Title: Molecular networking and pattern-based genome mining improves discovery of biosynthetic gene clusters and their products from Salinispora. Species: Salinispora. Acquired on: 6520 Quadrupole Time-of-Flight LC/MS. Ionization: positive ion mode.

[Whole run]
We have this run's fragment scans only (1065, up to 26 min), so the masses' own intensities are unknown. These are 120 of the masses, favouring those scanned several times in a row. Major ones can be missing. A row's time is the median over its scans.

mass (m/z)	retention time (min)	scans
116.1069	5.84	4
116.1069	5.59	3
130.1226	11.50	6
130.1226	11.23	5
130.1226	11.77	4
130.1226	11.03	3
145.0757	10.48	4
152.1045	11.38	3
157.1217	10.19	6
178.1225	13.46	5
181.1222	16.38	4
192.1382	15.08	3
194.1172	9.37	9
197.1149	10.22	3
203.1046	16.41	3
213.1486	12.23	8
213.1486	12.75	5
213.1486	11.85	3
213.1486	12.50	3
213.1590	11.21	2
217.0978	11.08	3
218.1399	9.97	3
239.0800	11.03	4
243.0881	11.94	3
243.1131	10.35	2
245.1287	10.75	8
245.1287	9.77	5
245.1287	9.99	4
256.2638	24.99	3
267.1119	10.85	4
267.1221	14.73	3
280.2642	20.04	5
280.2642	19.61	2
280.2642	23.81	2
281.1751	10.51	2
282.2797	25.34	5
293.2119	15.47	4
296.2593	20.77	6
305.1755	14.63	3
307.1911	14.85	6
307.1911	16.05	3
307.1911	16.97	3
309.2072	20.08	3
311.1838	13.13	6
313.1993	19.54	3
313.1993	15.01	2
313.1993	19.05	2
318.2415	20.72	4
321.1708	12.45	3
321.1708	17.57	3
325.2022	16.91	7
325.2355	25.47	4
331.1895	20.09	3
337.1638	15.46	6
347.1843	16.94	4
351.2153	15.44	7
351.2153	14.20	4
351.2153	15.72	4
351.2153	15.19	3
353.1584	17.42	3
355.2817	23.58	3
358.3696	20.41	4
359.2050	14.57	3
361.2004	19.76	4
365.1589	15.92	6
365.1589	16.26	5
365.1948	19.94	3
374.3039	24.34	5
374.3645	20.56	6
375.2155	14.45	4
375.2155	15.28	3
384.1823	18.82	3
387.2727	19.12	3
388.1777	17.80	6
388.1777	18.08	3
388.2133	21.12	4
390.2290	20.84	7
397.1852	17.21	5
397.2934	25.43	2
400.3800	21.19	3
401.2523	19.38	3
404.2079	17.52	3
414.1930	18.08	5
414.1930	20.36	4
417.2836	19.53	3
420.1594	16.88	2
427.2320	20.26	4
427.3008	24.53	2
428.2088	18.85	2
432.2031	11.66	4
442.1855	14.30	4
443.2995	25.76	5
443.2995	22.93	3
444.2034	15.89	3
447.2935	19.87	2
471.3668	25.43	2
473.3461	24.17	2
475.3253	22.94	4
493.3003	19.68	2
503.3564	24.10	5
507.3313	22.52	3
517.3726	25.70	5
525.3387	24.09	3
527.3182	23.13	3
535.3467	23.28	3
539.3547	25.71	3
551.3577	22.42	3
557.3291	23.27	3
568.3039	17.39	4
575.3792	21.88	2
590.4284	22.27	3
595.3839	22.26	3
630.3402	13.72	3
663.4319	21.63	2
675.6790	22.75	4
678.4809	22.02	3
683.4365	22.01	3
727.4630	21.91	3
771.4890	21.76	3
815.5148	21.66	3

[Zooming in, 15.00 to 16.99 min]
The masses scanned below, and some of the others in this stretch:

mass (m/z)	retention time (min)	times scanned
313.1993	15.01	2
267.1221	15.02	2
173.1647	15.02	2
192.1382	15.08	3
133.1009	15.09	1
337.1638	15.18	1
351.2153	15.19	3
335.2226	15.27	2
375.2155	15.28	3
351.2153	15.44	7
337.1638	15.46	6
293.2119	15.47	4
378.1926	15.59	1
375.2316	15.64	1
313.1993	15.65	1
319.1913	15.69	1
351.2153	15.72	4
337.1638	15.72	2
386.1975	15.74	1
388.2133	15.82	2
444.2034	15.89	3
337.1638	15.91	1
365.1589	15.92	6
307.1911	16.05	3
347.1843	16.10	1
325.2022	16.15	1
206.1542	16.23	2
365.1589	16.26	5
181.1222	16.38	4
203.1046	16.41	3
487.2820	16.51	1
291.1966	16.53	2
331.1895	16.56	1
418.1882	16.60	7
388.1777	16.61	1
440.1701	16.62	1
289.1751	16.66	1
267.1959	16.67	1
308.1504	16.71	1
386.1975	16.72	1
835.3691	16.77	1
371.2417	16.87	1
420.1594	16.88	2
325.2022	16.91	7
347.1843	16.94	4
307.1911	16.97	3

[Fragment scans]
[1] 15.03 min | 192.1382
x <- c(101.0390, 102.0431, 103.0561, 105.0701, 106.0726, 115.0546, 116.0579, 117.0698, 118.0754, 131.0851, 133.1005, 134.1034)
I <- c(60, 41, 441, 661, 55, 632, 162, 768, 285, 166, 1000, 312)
The ion is C12H18NO+.
Peak assignments:
  133.1005 C10H13+ (C2H5NO lost)
  131.0851 C10H11+ (C2H7NO lost)
  117.0698 C9H9+ (C3H9NO lost)
  115.0546 C9H7+
  105.0701 C8H9+ (C4H9NO lost)
  101.0390 C8H5+

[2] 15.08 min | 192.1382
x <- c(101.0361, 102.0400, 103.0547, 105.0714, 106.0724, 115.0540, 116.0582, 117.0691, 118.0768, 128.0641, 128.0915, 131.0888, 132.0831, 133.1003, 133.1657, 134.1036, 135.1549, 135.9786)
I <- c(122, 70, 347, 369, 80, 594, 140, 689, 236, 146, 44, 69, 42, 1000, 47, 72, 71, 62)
The ion is C12H18NO+.
Peak assignments:
  133.1003 C10H13+ (C2H5NO lost)
  117.0691 C9H9+ (C3H9NO lost)
  115.0540 C9H7+
  105.0714 C8H9+ (C4H9NO lost)
  103.0547 C8H7+ (C4H11NO lost)

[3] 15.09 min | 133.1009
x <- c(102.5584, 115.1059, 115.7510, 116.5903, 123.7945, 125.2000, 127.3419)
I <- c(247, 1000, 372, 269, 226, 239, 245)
The ion is C10H13+. Possibly formed in the source. Some main peaks are unassigned, so the spectrum may be mixed.

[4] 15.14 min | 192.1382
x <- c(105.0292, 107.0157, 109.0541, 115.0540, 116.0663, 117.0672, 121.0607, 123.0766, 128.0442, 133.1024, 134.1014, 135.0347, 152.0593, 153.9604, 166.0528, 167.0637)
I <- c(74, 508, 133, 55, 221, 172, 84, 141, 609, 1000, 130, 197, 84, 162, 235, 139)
The ion is C12H18NO+. A better scan would help confirm this. Some main peaks are unassigned, so the spectrum may be mixed.

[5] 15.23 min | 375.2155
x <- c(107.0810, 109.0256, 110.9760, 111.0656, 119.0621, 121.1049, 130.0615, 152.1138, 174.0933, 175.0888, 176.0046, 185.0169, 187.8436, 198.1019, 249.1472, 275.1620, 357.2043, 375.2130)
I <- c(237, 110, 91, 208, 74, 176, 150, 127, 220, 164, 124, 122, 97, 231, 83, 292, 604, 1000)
Tentative composition C20H32NaO5+.

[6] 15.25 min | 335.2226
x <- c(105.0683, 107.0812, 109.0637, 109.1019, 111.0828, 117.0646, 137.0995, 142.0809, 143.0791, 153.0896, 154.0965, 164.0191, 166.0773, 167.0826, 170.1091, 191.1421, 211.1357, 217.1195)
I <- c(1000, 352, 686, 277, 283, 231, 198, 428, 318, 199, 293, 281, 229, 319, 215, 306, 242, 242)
Tentative composition C20H31O4+. Some main peaks are unassigned, so the spectrum may be mixed.

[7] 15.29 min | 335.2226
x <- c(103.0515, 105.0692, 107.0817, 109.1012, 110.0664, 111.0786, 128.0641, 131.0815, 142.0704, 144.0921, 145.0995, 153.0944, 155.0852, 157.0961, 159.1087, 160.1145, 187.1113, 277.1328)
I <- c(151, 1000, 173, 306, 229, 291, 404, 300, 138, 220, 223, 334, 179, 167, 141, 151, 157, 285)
Tentative composition C20H31O4+. Some main peaks are unassigned, so the spectrum may be mixed.

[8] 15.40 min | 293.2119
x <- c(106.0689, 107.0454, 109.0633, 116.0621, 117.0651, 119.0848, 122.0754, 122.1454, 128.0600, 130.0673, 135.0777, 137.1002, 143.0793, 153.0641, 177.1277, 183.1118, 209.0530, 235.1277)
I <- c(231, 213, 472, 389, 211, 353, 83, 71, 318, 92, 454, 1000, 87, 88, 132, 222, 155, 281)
Tentative composition C18H29O3+. A better scan would help confirm this. Some main peaks are unassigned, so the spectrum may be mixed.

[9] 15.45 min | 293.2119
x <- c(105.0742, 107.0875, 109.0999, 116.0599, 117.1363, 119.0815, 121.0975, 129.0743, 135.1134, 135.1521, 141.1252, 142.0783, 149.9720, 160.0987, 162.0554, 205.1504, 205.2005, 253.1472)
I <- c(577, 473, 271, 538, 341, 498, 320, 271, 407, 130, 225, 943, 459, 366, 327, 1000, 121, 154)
Tentative composition C18H29O3+. A better scan would help confirm this. Some main peaks are unassigned, so the spectrum may be mixed.

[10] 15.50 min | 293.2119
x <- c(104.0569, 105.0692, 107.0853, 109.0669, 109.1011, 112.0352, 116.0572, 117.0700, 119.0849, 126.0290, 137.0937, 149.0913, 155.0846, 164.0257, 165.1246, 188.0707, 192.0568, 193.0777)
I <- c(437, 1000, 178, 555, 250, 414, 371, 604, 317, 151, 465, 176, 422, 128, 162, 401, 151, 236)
Tentative composition C18H29O3+. Some main peaks are unassigned, so the spectrum may be mixed.

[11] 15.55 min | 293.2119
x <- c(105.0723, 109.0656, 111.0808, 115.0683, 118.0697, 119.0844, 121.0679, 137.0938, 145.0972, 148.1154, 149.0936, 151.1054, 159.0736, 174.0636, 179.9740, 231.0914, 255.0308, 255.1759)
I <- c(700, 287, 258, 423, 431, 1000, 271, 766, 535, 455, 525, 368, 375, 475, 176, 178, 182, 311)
Tentative composition C18H29O3+. A better scan would help confirm this. Some main peaks are unassigned, so the spectrum may be mixed.

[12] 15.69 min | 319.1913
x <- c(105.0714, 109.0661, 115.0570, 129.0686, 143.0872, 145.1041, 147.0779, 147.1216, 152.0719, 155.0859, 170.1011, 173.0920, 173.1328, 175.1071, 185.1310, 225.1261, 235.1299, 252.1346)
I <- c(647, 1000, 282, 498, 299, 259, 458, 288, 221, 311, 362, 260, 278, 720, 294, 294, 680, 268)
Tentative composition C19H27O4+. Some main peaks are unassigned, so the spectrum may be mixed.

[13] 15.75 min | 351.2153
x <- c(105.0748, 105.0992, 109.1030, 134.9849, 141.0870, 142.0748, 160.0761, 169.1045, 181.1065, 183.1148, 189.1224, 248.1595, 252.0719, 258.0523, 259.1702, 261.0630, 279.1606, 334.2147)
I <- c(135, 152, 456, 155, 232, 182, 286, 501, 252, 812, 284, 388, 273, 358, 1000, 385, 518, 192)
Tentative composition C20H31O5+. Some main peaks are unassigned, so the spectrum may be mixed.

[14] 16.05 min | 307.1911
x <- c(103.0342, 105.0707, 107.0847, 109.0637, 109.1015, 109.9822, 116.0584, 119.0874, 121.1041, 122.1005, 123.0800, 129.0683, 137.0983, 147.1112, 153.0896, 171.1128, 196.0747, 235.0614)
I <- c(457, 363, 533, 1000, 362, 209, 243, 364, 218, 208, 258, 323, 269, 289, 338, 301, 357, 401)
Tentative composition C18H27O4+. Some main peaks are unassigned, so the spectrum may be mixed.

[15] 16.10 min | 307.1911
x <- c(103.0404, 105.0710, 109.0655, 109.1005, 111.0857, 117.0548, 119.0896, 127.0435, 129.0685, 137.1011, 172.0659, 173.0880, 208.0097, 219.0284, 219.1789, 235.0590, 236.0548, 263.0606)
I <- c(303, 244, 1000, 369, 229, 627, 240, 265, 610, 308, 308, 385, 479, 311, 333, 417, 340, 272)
Tentative composition C18H27O4+. Some main peaks are unassigned, so the spectrum may be mixed.

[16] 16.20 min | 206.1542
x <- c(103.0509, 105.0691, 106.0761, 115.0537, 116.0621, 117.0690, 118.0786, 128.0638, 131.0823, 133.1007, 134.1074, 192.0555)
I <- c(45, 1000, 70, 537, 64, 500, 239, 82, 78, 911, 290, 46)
The ion is C13H20NO+.
Peak assignments:
  133.1007 C10H13+ (C3H7NO lost)
  117.0690 C9H9+ (C4H11NO lost)
  105.0691 C8H9+ (C5H11NO lost)

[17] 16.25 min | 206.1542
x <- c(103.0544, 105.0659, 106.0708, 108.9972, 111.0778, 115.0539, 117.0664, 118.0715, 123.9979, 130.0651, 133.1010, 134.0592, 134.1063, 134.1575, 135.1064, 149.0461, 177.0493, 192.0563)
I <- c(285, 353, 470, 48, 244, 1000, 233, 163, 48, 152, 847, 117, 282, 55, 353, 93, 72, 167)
Tentative composition C13H20NO+. Some main peaks are unassigned, so the spectrum may be mixed.

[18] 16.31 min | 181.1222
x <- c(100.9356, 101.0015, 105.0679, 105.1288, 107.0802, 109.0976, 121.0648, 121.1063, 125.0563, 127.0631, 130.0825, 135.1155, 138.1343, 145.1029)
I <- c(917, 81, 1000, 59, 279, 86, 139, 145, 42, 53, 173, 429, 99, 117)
Likely formula C11H16O2 ([M+H]+, ion C11H17O2+). Some main peaks are unassigned, so the spectrum may be mixed.

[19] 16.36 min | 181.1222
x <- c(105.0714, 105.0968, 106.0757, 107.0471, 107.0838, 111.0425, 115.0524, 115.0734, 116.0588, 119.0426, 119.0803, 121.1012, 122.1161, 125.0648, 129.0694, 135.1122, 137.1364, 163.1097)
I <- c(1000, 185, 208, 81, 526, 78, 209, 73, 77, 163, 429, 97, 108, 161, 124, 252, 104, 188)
Likely formula C11H16O2 ([M+H]+, ion C11H17O2+). Some main peaks are unassigned, so the spectrum may be mixed.

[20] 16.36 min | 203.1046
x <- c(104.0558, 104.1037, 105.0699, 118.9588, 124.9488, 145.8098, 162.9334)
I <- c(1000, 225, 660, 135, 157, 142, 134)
Comes out with scan 18, and the two masses fit one molecule, C11H16O2, as [M+H]+ there and [M+Na]+ here. That would make the ion C11H16NaO2+.

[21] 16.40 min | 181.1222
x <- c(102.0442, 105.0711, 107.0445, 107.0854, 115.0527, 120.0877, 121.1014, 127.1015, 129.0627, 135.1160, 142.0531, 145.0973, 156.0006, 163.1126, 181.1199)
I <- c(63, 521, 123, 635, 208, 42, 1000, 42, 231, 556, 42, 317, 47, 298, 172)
Likely formula C11H16O2 ([M+H]+, ion C11H17O2+).
Peak assignments:
  163.1126 C11H15O+ (H2O lost)
  135.1160 C10H15+ (CH2O2 lost)
  121.1014 C9H13+ (C2H4O2 lost)
  115.0527 C9H7+
  107.0854 C8H11+ (C3H6O2 lost)
  105.0711 C8H9+ (C3H8O2 lost)
Ranked candidates for C11H16O2 [M+H]+:
  Dihydroactinidiolide, CC1(C)CCCC2(C)OC(=O)C=C12: 0.30
  7E,10-undecadien-4-olide, C=CCC=CCCC1CCC(=O)O1: 0.08
  6-(cyclohexen-1-yl)oxan-2-one, O=C1CCCC(C2=CCCCC2)O1: 0.07
  not listed: 0.55

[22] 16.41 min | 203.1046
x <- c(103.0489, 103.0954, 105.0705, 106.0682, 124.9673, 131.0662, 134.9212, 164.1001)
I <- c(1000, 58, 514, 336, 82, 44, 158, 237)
Appears at about the same time as scan 18, and the two masses fit one molecule, C11H16O2, as [M+H]+ there and [M+Na]+ here. The ion is then C11H16NaO2+.

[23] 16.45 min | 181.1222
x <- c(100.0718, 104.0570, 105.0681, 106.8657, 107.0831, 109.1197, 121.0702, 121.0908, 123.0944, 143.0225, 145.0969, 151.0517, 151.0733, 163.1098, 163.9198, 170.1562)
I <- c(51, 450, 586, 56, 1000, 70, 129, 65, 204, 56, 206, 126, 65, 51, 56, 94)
The ion is C11H17O2+. A better scan would help confirm this. Some main peaks are unassigned, so the spectrum may be mixed.

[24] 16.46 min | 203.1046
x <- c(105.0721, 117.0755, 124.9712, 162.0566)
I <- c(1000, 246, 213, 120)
Appears at about the same time as scan 18, and the two masses fit one molecule, C11H16O2, as [M+H]+ there and [M+Na]+ here. That would make the ion C11H16NaO2+.

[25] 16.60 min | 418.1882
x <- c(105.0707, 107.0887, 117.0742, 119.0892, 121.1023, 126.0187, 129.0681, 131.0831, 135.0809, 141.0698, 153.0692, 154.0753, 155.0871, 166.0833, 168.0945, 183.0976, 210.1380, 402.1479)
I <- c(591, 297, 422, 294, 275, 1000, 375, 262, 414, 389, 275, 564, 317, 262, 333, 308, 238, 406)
Tentative composition C22H28NO7+.
Peak assignments:
  155.0871 C12H11+
  153.0692 C12H9+
  141.0698 C11H9+
  135.0809 C9H11O+
  126.0187 C5H4NO3+
  121.1023 C9H13+
  105.0707 C8H9+
Ranked candidates for C22H27NO7 [M+H]+:
  Tirandamycin A, CC(C=CC(O)=C1C(=O)CNC1=O)=CC(C)C1OC2(C)OC(C(=O)C3OC32C)C1C: 0.16
  Fusarin PM1, CC=C(C=C(C)C=C(C)C=CC=C(C)C(=O)C12OC1C(O)(CCO)N=C2O)C(=O)O: 0.05
  not listed: 0.79

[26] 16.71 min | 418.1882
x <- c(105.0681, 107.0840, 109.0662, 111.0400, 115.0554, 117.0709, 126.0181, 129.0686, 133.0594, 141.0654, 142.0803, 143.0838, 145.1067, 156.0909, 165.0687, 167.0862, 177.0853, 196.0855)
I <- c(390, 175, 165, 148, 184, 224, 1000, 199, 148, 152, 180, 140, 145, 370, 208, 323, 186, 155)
Tentative composition C22H28NO7+.
Peak assignments:
  167.0862 C13H11+
  165.0687 C13H9+
  129.0686 C10H9+
  126.0181 C5H4NO3+
  117.0709 C9H9+
  115.0554 C9H7+
  109.0662 C7H9O+
  107.0840 C8H11+
Ranked candidates for C22H27NO7 [M+H]+:
  Tirandamycin A, CC(C=CC(O)=C1C(=O)CNC1=O)=CC(C)C1OC2(C)OC(C(=O)C3OC32C)C1C: 0.29
  not listed: 0.71

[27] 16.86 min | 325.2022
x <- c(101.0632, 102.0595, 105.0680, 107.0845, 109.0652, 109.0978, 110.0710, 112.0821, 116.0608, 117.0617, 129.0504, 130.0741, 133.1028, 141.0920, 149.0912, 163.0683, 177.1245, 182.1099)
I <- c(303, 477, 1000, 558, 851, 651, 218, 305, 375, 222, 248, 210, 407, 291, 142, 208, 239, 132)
Tentative composition C18H29O5+. Some main peaks are unassigned, so the spectrum may be mixed.

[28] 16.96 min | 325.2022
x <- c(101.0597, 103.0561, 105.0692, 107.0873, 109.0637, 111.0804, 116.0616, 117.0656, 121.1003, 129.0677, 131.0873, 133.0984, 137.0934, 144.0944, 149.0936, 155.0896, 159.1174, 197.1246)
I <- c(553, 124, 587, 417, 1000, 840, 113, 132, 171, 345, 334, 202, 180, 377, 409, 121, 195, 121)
Tentative composition C18H29O5+.
Peak assignments:
  159.1174 C12H15+ (C6H14O5 lost)
  121.1003 C9H13+
  111.0804 C7H11O+
  109.0637 C7H9O+
  105.0692 C8H9+
  101.0597 C5H9O2+

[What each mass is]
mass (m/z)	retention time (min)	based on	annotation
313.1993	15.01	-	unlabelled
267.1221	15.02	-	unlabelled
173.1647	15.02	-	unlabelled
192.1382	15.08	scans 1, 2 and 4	C12H18NO+
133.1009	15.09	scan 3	probably C10H13+ (the spectrum may be mixed)
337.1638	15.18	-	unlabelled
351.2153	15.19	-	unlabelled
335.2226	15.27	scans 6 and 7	tentatively C20H31O4+ (the spectrum may be mixed)
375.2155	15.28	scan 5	tentatively C20H32NaO5+
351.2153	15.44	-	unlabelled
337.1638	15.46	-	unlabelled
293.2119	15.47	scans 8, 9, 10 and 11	tentatively C18H29O3+ (the spectrum may be mixed)
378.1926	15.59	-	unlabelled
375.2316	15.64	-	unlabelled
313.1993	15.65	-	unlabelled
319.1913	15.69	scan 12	tentatively C19H27O4+ (the spectrum may be mixed)
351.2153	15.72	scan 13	tentatively C20H31O5+ (the spectrum may be mixed)
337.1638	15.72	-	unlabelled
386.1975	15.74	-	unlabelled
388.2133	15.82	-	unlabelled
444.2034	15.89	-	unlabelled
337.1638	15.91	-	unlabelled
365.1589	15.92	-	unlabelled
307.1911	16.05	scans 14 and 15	tentatively C18H27O4+ (the spectrum may be mixed)
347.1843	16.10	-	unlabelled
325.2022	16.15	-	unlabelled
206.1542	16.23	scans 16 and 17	C13H20NO+
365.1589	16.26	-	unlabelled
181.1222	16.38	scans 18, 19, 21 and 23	probably C11H16O2 [M+H]+ (the spectrum may be mixed)
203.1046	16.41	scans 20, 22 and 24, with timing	probably [M+Na]+ of the molecule that gives 181.1222 (C11H16O2)
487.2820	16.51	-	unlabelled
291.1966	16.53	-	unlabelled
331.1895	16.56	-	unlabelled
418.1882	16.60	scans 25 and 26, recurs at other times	tentatively C22H28NO7+ (perhaps background, or a peak's tail)
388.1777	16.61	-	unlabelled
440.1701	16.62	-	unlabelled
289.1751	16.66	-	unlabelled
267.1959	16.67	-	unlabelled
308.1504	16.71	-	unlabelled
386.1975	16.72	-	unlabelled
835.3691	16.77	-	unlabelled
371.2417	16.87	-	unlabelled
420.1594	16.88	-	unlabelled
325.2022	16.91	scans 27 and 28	tentatively C18H29O5+ (the spectrum may be mixed)
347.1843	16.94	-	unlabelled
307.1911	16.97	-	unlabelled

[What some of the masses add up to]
- At 16.38 min, 2 masses probably come from one molecule, C11H16O2: 181.1222 [M+H]+ and 203.1046 [M+Na]+.